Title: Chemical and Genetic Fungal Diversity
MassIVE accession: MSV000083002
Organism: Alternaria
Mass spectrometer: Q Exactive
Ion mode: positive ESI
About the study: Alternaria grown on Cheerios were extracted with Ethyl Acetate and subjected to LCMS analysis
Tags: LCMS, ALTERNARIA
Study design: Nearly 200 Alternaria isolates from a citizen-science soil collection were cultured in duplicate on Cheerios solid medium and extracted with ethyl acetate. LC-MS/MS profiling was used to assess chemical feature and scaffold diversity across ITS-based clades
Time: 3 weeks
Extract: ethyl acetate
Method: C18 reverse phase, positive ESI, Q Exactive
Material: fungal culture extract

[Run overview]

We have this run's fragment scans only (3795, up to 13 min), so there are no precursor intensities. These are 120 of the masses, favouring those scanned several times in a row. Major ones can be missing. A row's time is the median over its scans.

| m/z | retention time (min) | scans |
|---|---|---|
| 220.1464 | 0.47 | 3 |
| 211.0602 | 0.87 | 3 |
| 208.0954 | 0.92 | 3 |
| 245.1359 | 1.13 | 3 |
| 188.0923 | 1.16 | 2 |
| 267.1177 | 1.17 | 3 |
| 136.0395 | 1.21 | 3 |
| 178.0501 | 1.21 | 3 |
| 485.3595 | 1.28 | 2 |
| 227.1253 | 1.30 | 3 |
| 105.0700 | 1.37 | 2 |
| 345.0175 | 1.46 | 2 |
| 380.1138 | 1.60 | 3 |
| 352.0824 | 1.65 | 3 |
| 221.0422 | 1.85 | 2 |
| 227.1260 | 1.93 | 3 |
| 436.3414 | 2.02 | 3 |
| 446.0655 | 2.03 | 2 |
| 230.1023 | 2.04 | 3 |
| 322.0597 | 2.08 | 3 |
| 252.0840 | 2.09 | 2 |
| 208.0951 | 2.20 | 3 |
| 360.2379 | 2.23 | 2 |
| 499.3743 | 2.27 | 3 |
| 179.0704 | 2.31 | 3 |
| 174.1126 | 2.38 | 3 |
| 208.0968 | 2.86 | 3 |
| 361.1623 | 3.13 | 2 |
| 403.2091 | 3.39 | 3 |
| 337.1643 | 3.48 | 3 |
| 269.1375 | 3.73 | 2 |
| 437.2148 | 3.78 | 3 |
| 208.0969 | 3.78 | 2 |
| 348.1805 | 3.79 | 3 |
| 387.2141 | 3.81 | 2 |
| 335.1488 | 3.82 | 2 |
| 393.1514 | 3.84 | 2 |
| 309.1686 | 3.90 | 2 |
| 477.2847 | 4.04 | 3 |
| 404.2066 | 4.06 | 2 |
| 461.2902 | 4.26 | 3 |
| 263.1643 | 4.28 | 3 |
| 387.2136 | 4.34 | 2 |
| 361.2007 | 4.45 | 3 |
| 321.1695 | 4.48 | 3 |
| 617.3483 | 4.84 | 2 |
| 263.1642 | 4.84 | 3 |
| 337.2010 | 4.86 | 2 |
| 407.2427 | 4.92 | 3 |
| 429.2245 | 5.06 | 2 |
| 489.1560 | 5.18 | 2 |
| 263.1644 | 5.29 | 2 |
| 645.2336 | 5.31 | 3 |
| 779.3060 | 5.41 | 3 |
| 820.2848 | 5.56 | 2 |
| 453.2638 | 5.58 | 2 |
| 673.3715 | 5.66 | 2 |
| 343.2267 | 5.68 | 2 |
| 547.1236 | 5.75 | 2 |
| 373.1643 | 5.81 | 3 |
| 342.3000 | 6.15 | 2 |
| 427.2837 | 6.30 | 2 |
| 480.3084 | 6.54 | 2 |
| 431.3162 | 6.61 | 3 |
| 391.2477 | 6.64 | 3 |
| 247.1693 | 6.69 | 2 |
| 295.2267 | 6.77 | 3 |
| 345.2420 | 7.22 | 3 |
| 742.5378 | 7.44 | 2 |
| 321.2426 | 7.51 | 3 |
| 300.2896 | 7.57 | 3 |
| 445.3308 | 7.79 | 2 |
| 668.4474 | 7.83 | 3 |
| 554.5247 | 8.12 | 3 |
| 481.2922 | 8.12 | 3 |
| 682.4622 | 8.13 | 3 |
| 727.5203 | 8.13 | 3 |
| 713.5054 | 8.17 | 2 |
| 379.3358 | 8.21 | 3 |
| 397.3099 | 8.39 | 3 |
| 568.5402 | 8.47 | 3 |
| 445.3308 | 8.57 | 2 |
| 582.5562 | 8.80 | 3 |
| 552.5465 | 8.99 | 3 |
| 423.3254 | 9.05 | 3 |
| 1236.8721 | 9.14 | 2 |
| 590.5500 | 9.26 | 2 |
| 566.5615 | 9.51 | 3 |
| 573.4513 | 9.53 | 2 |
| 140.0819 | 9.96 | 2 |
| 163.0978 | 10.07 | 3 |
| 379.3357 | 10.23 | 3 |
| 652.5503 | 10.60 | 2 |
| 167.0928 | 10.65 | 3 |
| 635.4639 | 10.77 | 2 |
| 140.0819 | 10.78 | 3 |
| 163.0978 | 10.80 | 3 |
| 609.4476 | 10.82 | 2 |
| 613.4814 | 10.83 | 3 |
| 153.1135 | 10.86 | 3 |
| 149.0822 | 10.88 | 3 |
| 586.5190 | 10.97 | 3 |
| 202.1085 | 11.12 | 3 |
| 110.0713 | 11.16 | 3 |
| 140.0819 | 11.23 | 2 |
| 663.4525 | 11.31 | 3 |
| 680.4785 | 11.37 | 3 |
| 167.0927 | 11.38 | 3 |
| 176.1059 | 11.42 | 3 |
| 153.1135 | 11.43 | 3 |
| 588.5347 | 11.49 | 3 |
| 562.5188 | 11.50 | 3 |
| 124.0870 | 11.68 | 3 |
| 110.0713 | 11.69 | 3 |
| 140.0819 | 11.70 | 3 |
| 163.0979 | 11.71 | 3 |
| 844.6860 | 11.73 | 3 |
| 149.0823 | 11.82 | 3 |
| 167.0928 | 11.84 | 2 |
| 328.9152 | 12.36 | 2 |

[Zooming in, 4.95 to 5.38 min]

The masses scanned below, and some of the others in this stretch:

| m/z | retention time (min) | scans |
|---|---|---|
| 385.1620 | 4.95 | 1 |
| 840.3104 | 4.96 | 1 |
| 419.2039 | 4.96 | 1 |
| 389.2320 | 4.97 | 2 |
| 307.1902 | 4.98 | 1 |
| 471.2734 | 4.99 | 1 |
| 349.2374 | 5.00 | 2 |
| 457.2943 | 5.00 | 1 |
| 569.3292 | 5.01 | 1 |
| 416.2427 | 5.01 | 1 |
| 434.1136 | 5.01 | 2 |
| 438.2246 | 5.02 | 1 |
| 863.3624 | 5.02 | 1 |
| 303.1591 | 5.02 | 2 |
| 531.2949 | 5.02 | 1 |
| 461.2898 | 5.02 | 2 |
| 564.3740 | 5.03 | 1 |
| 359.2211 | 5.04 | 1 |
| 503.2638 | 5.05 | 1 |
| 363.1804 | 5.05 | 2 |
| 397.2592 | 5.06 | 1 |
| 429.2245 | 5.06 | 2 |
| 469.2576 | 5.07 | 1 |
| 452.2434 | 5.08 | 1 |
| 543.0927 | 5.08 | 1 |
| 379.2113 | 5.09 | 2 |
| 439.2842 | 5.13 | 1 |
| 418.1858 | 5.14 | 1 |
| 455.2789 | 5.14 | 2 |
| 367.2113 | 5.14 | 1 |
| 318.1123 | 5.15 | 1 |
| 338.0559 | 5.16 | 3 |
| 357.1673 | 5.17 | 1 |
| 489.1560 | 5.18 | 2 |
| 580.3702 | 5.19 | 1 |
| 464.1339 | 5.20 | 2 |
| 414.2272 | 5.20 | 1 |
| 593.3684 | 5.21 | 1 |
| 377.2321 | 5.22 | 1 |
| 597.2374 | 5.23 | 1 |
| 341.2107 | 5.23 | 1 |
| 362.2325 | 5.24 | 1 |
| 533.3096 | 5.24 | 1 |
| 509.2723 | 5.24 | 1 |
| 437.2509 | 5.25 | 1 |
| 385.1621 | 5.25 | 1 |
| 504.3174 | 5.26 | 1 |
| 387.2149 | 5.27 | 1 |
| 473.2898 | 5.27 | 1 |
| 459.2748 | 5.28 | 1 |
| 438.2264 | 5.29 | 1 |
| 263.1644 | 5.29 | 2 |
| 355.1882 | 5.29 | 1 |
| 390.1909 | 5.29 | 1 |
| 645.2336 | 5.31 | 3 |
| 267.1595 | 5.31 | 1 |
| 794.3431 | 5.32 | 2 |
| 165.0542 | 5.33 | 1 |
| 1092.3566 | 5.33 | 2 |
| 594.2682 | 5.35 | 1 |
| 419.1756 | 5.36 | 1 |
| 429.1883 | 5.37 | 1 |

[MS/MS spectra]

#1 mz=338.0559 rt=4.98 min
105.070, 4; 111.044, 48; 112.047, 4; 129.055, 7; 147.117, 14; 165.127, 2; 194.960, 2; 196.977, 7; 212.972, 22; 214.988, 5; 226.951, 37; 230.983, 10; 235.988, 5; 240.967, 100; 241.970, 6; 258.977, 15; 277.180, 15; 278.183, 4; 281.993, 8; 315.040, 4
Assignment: Likely inorganic or metal-containing ion. A better scan would help confirm this.

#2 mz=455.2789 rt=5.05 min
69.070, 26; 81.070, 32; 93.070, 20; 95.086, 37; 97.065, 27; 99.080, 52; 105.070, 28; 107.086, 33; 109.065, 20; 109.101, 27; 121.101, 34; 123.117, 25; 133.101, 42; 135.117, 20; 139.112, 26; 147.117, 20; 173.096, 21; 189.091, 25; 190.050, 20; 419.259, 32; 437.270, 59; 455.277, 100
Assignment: Composition C28H39O5+; not identified further.
Peak formulas, by exact mass: m/z 69.070 C5H9+; m/z 81.070 C6H9+; m/z 93.070 C7H9+; m/z 95.086 C7H11+; m/z 97.065 C6H9O+; m/z 99.080 C6H11O+; m/z 105.070 C8H9+; m/z 107.086 C8H11+; m/z 109.065 C7H9O+; m/z 109.101 C8H13+; m/z 123.117 C9H15+; m/z 133.101 C10H13+; m/z 135.117 C10H15+; m/z 139.112 C9H15O+; m/z 147.117 C11H15+; m/z 173.096 C12H13O+; m/z 189.091 C12H13O2+; m/z 419.259 C28H35O3+ loss of 2 H2O; m/z 437.270 C28H37O4+ loss of H2O; m/z 455.277 C28H39O5+ precursor

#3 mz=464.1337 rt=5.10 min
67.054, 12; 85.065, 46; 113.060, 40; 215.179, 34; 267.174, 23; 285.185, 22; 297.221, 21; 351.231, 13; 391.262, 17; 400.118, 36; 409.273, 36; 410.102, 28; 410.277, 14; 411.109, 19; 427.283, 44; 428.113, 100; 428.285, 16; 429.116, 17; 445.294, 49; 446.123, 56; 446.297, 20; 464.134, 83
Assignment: Ion C25H22NO8+, likely [M+H]+ of C25H21NO8; structure open.
Peak formulas, by exact mass: m/z 67.054 C5H7+; m/z 85.065 C5H9O+; m/z 113.060 C6H9O2+; m/z 400.118 C24H18NO5+ loss of CH2O2 + H2O; m/z 410.102 C25H16NO5+ loss of 3 H2O; m/z 411.109 C25H17NO5+•; m/z 428.113 C25H18NO6+ loss of 2 H2O; m/z 446.123 C25H20NO7+ loss of H2O; m/z 464.134 C25H22NO8+ precursor
Ranked candidates for C25H21NO8 [M+H]+: Cc1cc2cc3c(c(O)c2c(=O)[nH]1)-c1c(c(O)c2oc4c(c(=O)c2c1O)C(O)CCC4O)CC3 (in silico) 0.05; COc1c2c(c(O)c3c(=O)c4c(oc13)C(O)CCC4O)-c1c(cc3cc[nH]c(=O)c3c1O)CC2 (in silico) 0.05; something else 0.90

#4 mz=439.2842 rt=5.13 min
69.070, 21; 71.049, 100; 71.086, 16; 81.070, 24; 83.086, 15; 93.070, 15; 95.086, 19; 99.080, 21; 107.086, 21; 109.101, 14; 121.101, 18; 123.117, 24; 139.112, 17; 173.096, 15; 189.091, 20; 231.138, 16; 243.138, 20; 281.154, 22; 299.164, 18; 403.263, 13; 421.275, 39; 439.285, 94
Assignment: Tentative composition C28H39O4+.
Peak formulas, by exact mass: m/z 69.070 C5H9+; m/z 71.049 C4H7O+; m/z 71.086 C5H11+; m/z 81.070 C6H9+; m/z 83.086 C6H11+; m/z 93.070 C7H9+; m/z 95.086 C7H11+; m/z 99.080 C6H11O+; m/z 107.086 C8H11+; m/z 109.101 C8H13+; m/z 123.117 C9H15+; m/z 139.112 C9H15O+; m/z 173.096 C12H13O+; m/z 189.091 C12H13O2+; m/z 231.138 C15H19O2+; m/z 243.138 C16H19O2+; m/z 281.154 C19H21O2+; m/z 299.164 C19H23O3+; m/z 403.263 C28H35O2+ loss of 2 H2O; m/z 421.275 C28H37O3+ loss of H2O; m/z 439.285 C28H39O4+ precursor

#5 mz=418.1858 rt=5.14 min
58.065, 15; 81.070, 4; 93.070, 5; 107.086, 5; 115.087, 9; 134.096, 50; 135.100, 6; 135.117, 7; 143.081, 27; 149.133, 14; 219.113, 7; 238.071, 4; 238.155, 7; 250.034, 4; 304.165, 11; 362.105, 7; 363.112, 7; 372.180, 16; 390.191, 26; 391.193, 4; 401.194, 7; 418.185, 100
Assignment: Ion C22H28NO7+, likely [M+H]+ of C22H27NO7; structure open.
Peak formulas, by exact mass: m/z 58.065 C3H8N+; m/z 81.070 C6H9+; m/z 93.070 C7H9+; m/z 107.086 C8H11+; m/z 134.096 C9H12N+; m/z 135.117 C10H15+; m/z 149.133 C11H17+; m/z 238.071 C11H12NO5+; m/z 250.034 C11H8NO6+; m/z 372.180 C21H26NO5+ loss of CH2O2; m/z 390.191 C21H28NO6+ loss of CO; m/z 418.185 C22H28NO7+ precursor
Ranked candidates for C22H27NO7 [M+H]+: CC1C=CC2CCCCC2C1c1cc(NC(CCC(=O)O)C(=O)O)c(C=O)c(=O)o1 0.34; something else 0.66

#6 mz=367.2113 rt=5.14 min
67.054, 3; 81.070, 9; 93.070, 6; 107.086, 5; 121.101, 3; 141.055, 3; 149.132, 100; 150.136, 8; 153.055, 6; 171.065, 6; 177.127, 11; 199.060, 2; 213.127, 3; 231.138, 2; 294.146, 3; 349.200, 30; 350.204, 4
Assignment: Composition C20H31O6+; not identified further.
Peak formulas, by exact mass: m/z 81.070 C6H9+; m/z 93.070 C7H9+; m/z 107.086 C8H11+; m/z 149.132 C11H17+; m/z 153.055 C8H9O3+; m/z 171.065 C8H11O4+; m/z 177.127 C12H17O+; m/z 349.200 C20H29O5+ loss of H2O

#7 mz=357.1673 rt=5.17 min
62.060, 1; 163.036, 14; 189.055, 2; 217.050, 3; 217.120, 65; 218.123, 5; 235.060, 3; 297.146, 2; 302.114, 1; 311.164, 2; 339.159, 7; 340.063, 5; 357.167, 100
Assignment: Ion C19H26NaO5+, likely [M+Na]+ of C19H26O5; structure open.
Peak formulas, by exact mass: m/z 163.036 C7H8NaO3+; m/z 217.050 C12H9O4+; m/z 217.120 C12H18NaO2+; m/z 357.167 C19H26NaO5+ precursor

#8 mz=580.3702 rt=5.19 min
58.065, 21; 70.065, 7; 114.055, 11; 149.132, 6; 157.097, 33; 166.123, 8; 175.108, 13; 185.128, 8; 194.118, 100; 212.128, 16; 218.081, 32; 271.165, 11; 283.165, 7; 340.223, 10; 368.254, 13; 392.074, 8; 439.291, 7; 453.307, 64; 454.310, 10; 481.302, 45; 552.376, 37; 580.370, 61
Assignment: 3-L-Valinedestruxin B, C29H49N5O7, [M+H]+, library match (level 2). SMILES CCC(C)C1NC(=O)C2CCCN2C(=O)C(CC(C)C)OC(=O)CCNC(=O)C(C)N(C)C(=O)C(C(C)C)NC1=O Isomers are not excluded. Belongs to Peptidomimetics.
Peak formulas, by exact mass: m/z 58.065 C3H8N+; m/z 70.065 C4H8N+; m/z 114.055 C5H8NO2+; m/z 157.097 C7H13N2O2+; m/z 175.108 C7H15N2O3+; m/z 185.128 C9H17N2O2+; m/z 194.118 C11H16NO2+; m/z 212.128 C11H18NO3+; m/z 271.165 C13H23N2O4+; m/z 283.165 C14H23N2O4+; m/z 340.223 C17H30N3O4+; m/z 368.254 C19H34N3O4+; m/z 453.307 C23H41N4O5+; m/z 481.302 C24H41N4O6+ loss of C5H9NO; m/z 552.376 C28H50N5O6+ loss of CO; m/z 580.370 C29H50N5O7+ precursor

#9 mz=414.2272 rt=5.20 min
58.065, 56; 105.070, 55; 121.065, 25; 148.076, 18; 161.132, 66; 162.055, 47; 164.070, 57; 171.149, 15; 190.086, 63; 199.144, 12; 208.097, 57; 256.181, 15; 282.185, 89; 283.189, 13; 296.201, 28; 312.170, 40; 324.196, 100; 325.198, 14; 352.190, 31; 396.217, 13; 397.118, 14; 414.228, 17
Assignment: Composition C24H32NO5+; not identified further.
Peak formulas, by exact mass: m/z 58.065 C3H8N+; m/z 105.070 C8H9+; m/z 121.065 C8H9O+; m/z 148.076 C9H10NO+; m/z 161.132 C12H17+; m/z 162.055 C9H8NO2+; m/z 164.070 C9H10NO2+; m/z 190.086 C11H12NO2+; m/z 208.097 C11H14NO3+; m/z 282.185 C19H24NO+; m/z 296.201 C20H26NO+; m/z 324.196 C21H26NO2+ loss of C3H6O3; m/z 352.190 C22H26NO3+ loss of C2H6O2; m/z 396.217 C24H30NO4+ loss of H2O; m/z 414.228 C24H32NO5+ precursor

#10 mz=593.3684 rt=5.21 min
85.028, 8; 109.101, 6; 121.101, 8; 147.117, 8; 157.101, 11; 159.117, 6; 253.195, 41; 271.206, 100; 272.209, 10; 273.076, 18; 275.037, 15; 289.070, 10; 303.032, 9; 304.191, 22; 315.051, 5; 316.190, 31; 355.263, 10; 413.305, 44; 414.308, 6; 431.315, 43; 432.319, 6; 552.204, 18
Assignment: Ion C33H53O9+, likely [M+H]+ of C33H52O9; structure open. Class: Steroids and steroid derivatives.
Peak formulas, by exact mass: m/z 85.028 C4H5O2+; m/z 109.101 C8H13+; m/z 147.117 C11H15+; m/z 157.101 C12H13+; m/z 159.117 C12H15+; m/z 253.195 C19H25+; m/z 271.206 C19H27O+; m/z 273.076 C15H13O5+; m/z 289.070 C15H13O6+; m/z 355.263 C24H35O2+; m/z 413.305 C27H41O3+; m/z 431.315 C27H43O4+

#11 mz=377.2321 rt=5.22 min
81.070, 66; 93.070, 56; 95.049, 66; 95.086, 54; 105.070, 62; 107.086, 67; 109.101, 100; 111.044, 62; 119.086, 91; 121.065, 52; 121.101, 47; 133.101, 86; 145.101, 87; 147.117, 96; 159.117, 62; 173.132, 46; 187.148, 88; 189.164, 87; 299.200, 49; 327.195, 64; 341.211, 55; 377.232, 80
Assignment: Composition C22H33O5+; not identified further.
Peak formulas, by exact mass: m/z 81.070 C6H9+; m/z 93.070 C7H9+; m/z 95.049 C6H7O+; m/z 95.086 C7H11+; m/z 105.070 C8H9+; m/z 107.086 C8H11+; m/z 109.101 C8H13+; m/z 111.044 C6H7O2+; m/z 119.086 C9H11+; m/z 121.065 C8H9O+; m/z 133.101 C10H13+; m/z 145.101 C11H13+; m/z 147.117 C11H15+; m/z 159.117 C12H15+; m/z 173.132 C13H17+; m/z 187.148 C14H19+; m/z 189.164 C14H21+; m/z 299.200 C20H27O2+ loss of C2H6O3; m/z 327.195 C21H27O3+; m/z 341.211 C22H29O3+ loss of 2 H2O; m/z 377.232 C22H33O5+ precursor

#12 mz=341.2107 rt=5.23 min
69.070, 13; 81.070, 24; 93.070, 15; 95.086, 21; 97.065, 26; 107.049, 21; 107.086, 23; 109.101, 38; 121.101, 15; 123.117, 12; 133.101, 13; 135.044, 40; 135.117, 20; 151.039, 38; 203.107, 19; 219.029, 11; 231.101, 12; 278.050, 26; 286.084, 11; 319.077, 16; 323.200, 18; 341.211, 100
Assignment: Composition C22H29O3+; not identified further.
Peak formulas, by exact mass: m/z 69.070 C5H9+; m/z 81.070 C6H9+; m/z 93.070 C7H9+; m/z 95.086 C7H11+; m/z 97.065 C6H9O+; m/z 107.049 C7H7O+; m/z 107.086 C8H11+; m/z 109.101 C8H13+; m/z 123.117 C9H15+; m/z 133.101 C10H13+; m/z 135.044 C8H7O2+; m/z 135.117 C10H15+; m/z 151.039 C8H7O3+; m/z 203.107 C13H15O2+; m/z 231.101 C14H15O3+; m/z 323.200 C22H27O2+ loss of H2O; m/z 341.211 C22H29O3+ precursor

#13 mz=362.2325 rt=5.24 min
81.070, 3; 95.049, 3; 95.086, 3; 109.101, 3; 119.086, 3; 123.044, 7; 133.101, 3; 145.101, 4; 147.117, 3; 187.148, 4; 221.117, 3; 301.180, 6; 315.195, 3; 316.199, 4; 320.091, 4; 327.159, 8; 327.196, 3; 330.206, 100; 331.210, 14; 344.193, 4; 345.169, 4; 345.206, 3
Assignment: Composition C21H32NO4+; not identified further.
Peak formulas, by exact mass: m/z 123.044 C7H7O2+; m/z 145.101 C11H13+; m/z 301.180 C19H25O3+ loss of C2H7NO; m/z 330.206 C20H28NO3+ loss of CH4O

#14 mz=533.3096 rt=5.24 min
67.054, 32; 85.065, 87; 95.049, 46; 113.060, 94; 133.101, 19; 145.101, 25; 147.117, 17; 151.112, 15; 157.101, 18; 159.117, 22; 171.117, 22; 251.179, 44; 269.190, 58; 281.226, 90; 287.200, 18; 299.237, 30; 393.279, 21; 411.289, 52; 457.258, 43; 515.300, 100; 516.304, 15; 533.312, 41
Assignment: Composition C30H45O8+; not identified further.
Peak formulas, by exact mass: m/z 67.054 C5H7+; m/z 85.065 C5H9O+; m/z 95.049 C6H7O+; m/z 113.060 C6H9O2+; m/z 133.101 C10H13+; m/z 145.101 C11H13+; m/z 147.117 C11H15+; m/z 151.112 C10H15O+; m/z 157.101 C12H13+; m/z 159.117 C12H15+; m/z 171.117 C13H15+; m/z 251.179 C19H23+; m/z 269.190 C19H25O+; m/z 281.226 C21H29+; m/z 287.200 C19H27O2+; m/z 299.237 C21H31O+; m/z 393.279 C27H37O2+; m/z 411.289 C27H39O3+; m/z 457.258 C27H37O6+ loss of C3H8O2; m/z 515.300 C30H43O7+ loss of H2O; m/z 533.312 C30H45O8+ precursor

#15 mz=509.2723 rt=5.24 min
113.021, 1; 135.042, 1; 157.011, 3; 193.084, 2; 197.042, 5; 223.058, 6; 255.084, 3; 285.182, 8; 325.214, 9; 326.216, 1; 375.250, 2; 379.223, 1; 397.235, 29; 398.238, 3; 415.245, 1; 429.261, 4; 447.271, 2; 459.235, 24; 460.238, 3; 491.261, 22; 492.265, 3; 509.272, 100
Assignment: Ion C25H42NaO9+, likely [M+Na]+ of C25H42O9; structure open.
Peak formulas, by exact mass: m/z 135.042 C6H8NaO2+; m/z 157.011 C4H6NaO5+; m/z 193.084 C9H14NaO3+; m/z 197.042 C7H10NaO5+; m/z 223.058 C9H12NaO5+; m/z 255.084 C10H16NaO6+; m/z 285.182 C17H26NaO2+; m/z 325.214 C20H30NaO2+; m/z 375.250 C21H36NaO4+; m/z 429.261 C24H38NaO5+ loss of CH4O4; m/z 447.271 C24H40NaO6+ loss of CH2O3; m/z 491.261 C25H40NaO8+ loss of H2O; m/z 509.272 C25H42NaO9+ precursor

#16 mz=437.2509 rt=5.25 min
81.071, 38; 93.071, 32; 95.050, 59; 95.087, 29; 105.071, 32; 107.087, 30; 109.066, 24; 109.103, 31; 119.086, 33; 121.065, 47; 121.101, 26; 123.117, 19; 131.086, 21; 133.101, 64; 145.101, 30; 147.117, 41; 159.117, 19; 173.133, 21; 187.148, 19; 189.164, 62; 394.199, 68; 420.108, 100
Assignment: Tentative composition C22H38NaO7+. Another ion of the same compound would help confirm this.
Peak formulas, by exact mass: m/z 119.086 C9H11+; m/z 121.065 C8H9O+; m/z 123.117 C9H15+; m/z 131.086 C10H11+; m/z 133.101 C10H13+; m/z 145.101 C11H13+; m/z 147.117 C11H15+; m/z 159.117 C12H15+; m/z 173.133 C13H17+; m/z 187.148 C14H19+; m/z 189.164 C14H21+

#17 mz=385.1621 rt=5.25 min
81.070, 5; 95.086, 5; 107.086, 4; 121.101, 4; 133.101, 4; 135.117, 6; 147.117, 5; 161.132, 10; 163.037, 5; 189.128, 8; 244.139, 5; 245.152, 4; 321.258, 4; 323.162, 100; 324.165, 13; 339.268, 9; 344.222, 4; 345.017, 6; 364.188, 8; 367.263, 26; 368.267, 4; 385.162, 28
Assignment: Ion C20H26NaO6+, likely [M+Na]+ of C20H26O6; structure open.
Peak formulas, by exact mass: m/z 81.070 C6H9+; m/z 95.086 C7H11+; m/z 107.086 C8H11+; m/z 135.117 C10H15+; m/z 147.117 C11H15+; m/z 161.132 C12H17+; m/z 163.037 C7H8NaO3+; m/z 189.128 C13H17O+; m/z 245.152 C14H22NaO2+; m/z 323.162 C19H24NaO3+ loss of CH2O3; m/z 385.162 C20H26NaO6+ precursor

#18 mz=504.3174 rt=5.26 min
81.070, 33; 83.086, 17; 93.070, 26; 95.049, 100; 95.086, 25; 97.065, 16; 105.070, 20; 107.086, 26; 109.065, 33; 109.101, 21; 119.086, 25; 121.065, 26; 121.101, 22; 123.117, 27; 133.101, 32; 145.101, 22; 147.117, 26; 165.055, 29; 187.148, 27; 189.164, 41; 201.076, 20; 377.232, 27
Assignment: Appears at about the same time as scan 15, and together they fit one molecule, C25H42O9, as [M+Na]+ there and [M+NH4]+ here. The ion is then C25H46NO9+.
Peak formulas, by exact mass: m/z 81.070 C6H9+; m/z 83.086 C6H11+; m/z 93.070 C7H9+; m/z 95.049 C6H7O+; m/z 95.086 C7H11+; m/z 97.065 C6H9O+; m/z 105.070 C8H9+; m/z 107.086 C8H11+; m/z 109.065 C7H9O+; m/z 109.101 C8H13+; m/z 119.086 C9H11+; m/z 121.065 C8H9O+; m/z 123.117 C9H15+; m/z 133.101 C10H13+; m/z 145.101 C11H13+; m/z 147.117 C11H15+; m/z 165.055 C9H9O3+; m/z 187.148 C14H19+; m/z 189.164 C14H21+; m/z 201.076 C9H13O5+; m/z 377.232 C22H33O5+

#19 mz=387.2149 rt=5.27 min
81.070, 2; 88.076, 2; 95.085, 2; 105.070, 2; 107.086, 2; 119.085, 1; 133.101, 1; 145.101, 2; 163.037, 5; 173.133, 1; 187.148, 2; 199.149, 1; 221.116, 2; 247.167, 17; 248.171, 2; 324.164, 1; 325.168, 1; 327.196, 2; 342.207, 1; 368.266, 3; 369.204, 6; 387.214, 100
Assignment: Ion C21H32NaO5+, likely [M+Na]+ of C21H32O5; structure open.
Peak formulas, by exact mass: m/z 81.070 C6H9+; m/z 95.085 C7H11+; m/z 105.070 C8H9+; m/z 107.086 C8H11+; m/z 119.085 C9H11+; m/z 133.101 C10H13+; m/z 145.101 C11H13+; m/z 163.037 C7H8NaO3+; m/z 173.133 C13H17+; m/z 187.148 C14H19+; m/z 199.149 C15H19+; m/z 247.167 C14H24NaO2+; m/z 327.196 C21H27O3+; m/z 369.204 C21H30NaO4+ loss of H2O; m/z 387.214 C21H32NaO5+ precursor

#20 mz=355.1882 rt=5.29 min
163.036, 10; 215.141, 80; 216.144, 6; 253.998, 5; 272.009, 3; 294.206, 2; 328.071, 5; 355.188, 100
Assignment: Ion C20H28NaO4+, likely [M+Na]+ of C20H28O4; structure open.
Peak formulas, by exact mass: m/z 163.036 C7H8NaO3+; m/z 215.141 C13H20NaO+; m/z 355.188 C20H28NaO4+ precursor

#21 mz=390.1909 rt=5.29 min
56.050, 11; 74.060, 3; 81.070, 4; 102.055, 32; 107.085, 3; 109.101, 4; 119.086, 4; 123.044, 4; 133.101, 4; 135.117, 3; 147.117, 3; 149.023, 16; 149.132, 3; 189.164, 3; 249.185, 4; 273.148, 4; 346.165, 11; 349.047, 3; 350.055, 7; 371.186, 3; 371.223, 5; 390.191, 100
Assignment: Ion C21H28NO6+, likely [M+H]+ of C21H27NO6; structure open.
Peak formulas, by exact mass: m/z 56.050 C3H6N+; m/z 74.060 C3H8NO+; m/z 81.070 C6H9+; m/z 102.055 C4H8NO2+; m/z 107.085 C8H11+; m/z 109.101 C8H13+; m/z 119.086 C9H11+; m/z 123.044 C7H7O2+; m/z 133.101 C10H13+; m/z 135.117 C10H15+; m/z 147.117 C11H15+; m/z 149.023 C8H5O3+; m/z 149.132 C11H17+; m/z 189.164 C14H21+; m/z 249.185 C16H25O2+; m/z 273.148 C17H21O3+; m/z 346.165 C19H24NO5+ loss of C2H4O; m/z 390.191 C21H28NO6+ precursor

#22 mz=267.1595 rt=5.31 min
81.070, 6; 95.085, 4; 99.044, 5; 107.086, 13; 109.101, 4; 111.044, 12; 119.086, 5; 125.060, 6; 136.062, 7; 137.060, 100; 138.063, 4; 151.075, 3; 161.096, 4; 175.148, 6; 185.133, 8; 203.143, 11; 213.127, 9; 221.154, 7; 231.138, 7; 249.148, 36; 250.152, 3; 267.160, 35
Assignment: Composition C15H23O4+; not identified further.
Peak formulas, by exact mass: m/z 81.070 C6H9+; m/z 95.085 C7H11+; m/z 99.044 C5H7O2+; m/z 107.086 C8H11+; m/z 111.044 C6H7O2+; m/z 119.086 C9H11+; m/z 125.060 C7H9O2+; m/z 137.060 C8H9O2+; m/z 175.148 C13H19+ loss of C2H4O4; m/z 185.133 C14H17+; m/z 203.143 C14H19O+ loss of CH2O2 + H2O; m/z 213.127 C15H17O+ loss of 3 H2O; m/z 221.154 C14H21O2+ loss of CH2O2; m/z 231.138 C15H19O2+ loss of 2 H2O; m/z 249.148 C15H21O3+ loss of H2O; m/z 267.160 C15H23O4+ precursor

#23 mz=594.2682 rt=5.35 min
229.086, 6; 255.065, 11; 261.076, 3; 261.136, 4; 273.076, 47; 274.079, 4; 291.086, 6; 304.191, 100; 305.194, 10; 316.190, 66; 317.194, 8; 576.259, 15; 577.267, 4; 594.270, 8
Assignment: Neutral losses: H2O to 576.259.

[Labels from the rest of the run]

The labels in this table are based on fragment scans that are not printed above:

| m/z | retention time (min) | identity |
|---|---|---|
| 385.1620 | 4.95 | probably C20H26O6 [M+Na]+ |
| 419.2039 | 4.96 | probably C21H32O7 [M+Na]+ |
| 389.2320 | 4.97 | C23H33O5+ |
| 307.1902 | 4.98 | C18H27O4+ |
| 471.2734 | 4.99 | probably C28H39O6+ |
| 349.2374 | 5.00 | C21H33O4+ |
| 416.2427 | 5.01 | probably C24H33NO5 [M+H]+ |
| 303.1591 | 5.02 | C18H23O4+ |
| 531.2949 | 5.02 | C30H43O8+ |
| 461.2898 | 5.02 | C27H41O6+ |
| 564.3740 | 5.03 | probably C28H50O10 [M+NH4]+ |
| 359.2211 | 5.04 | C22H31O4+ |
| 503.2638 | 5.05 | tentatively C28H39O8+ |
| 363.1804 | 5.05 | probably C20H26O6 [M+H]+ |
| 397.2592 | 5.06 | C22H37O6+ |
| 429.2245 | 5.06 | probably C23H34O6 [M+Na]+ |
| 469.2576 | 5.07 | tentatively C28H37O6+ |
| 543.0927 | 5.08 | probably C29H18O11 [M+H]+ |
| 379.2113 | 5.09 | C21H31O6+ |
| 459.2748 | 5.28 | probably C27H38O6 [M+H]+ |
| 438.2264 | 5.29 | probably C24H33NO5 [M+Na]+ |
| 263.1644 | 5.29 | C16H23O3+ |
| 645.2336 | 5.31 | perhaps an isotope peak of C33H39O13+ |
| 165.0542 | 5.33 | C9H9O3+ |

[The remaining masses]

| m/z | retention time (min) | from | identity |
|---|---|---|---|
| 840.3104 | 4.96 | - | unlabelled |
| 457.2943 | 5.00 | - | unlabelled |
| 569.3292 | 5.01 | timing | probably [M+Na]+ of the molecule that gives 564.3740 (C28H50O10) |
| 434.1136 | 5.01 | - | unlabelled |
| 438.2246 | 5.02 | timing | probably [M+Na]+ of the molecule that gives 416.2427 (C24H33NO5) |
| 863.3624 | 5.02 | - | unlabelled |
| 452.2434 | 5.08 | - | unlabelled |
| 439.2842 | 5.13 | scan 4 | tentatively C28H39O4+ |
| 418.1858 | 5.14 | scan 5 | probably C22H27NO7 [M+H]+ |
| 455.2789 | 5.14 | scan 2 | C28H39O5+ |
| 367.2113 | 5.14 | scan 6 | C20H31O6+ |
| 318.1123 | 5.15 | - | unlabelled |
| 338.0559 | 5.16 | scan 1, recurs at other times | probably an inorganic or metal-containing ion (perhaps background, or a peak's tail) |
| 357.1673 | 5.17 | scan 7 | probably C19H26O5 [M+Na]+ |
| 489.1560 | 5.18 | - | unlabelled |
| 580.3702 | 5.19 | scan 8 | putatively 3-L-Valinedestruxin B or an isomer, C29H49N5O7 [M+H]+ |
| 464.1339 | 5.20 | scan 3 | probably C25H21NO8 [M+H]+ |
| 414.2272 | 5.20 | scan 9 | C24H32NO5+ |
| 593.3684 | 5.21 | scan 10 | probably C33H52O9 [M+H]+ |
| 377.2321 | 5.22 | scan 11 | C22H33O5+ |
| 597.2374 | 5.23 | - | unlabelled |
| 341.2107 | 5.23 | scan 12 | C22H29O3+ |
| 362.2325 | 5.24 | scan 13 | C21H32NO4+ |
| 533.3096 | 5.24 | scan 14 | C30H45O8+ |
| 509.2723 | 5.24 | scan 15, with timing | probably [M+Na]+ of the molecule that gives 504.3174 (C25H42O9) |
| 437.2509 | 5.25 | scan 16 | tentatively C22H38NaO7+ |
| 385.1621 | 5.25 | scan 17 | probably C20H26O6 [M+Na]+ |
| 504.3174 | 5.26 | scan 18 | probably C25H42O9 [M+NH4]+ |
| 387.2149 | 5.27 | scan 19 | probably C21H32O5 [M+Na]+ |
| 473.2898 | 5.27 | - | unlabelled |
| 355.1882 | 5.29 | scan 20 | probably C20H28O4 [M+Na]+ |
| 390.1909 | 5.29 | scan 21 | probably C21H27NO6 [M+H]+ |
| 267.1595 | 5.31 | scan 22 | C15H23O4+ |
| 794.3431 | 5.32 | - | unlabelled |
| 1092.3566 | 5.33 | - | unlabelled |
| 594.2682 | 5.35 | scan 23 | unlabelled |
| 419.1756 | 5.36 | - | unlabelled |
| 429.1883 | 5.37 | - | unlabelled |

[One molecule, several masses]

- At 5.01 min, 2 masses probably come from one molecule, C24H33NO5: 416.2427 [M+H]+ and 438.2246 [M+Na]+.
- At 5.03 min, 2 masses probably come from one molecule, C28H50O10: 564.3740 [M+NH4]+ and 569.3292 [M+Na]+.
- At 5.26 min, 2 masses probably come from one molecule, C25H42O9: 504.3174 [M+NH4]+ and 509.2723 [M+Na]+.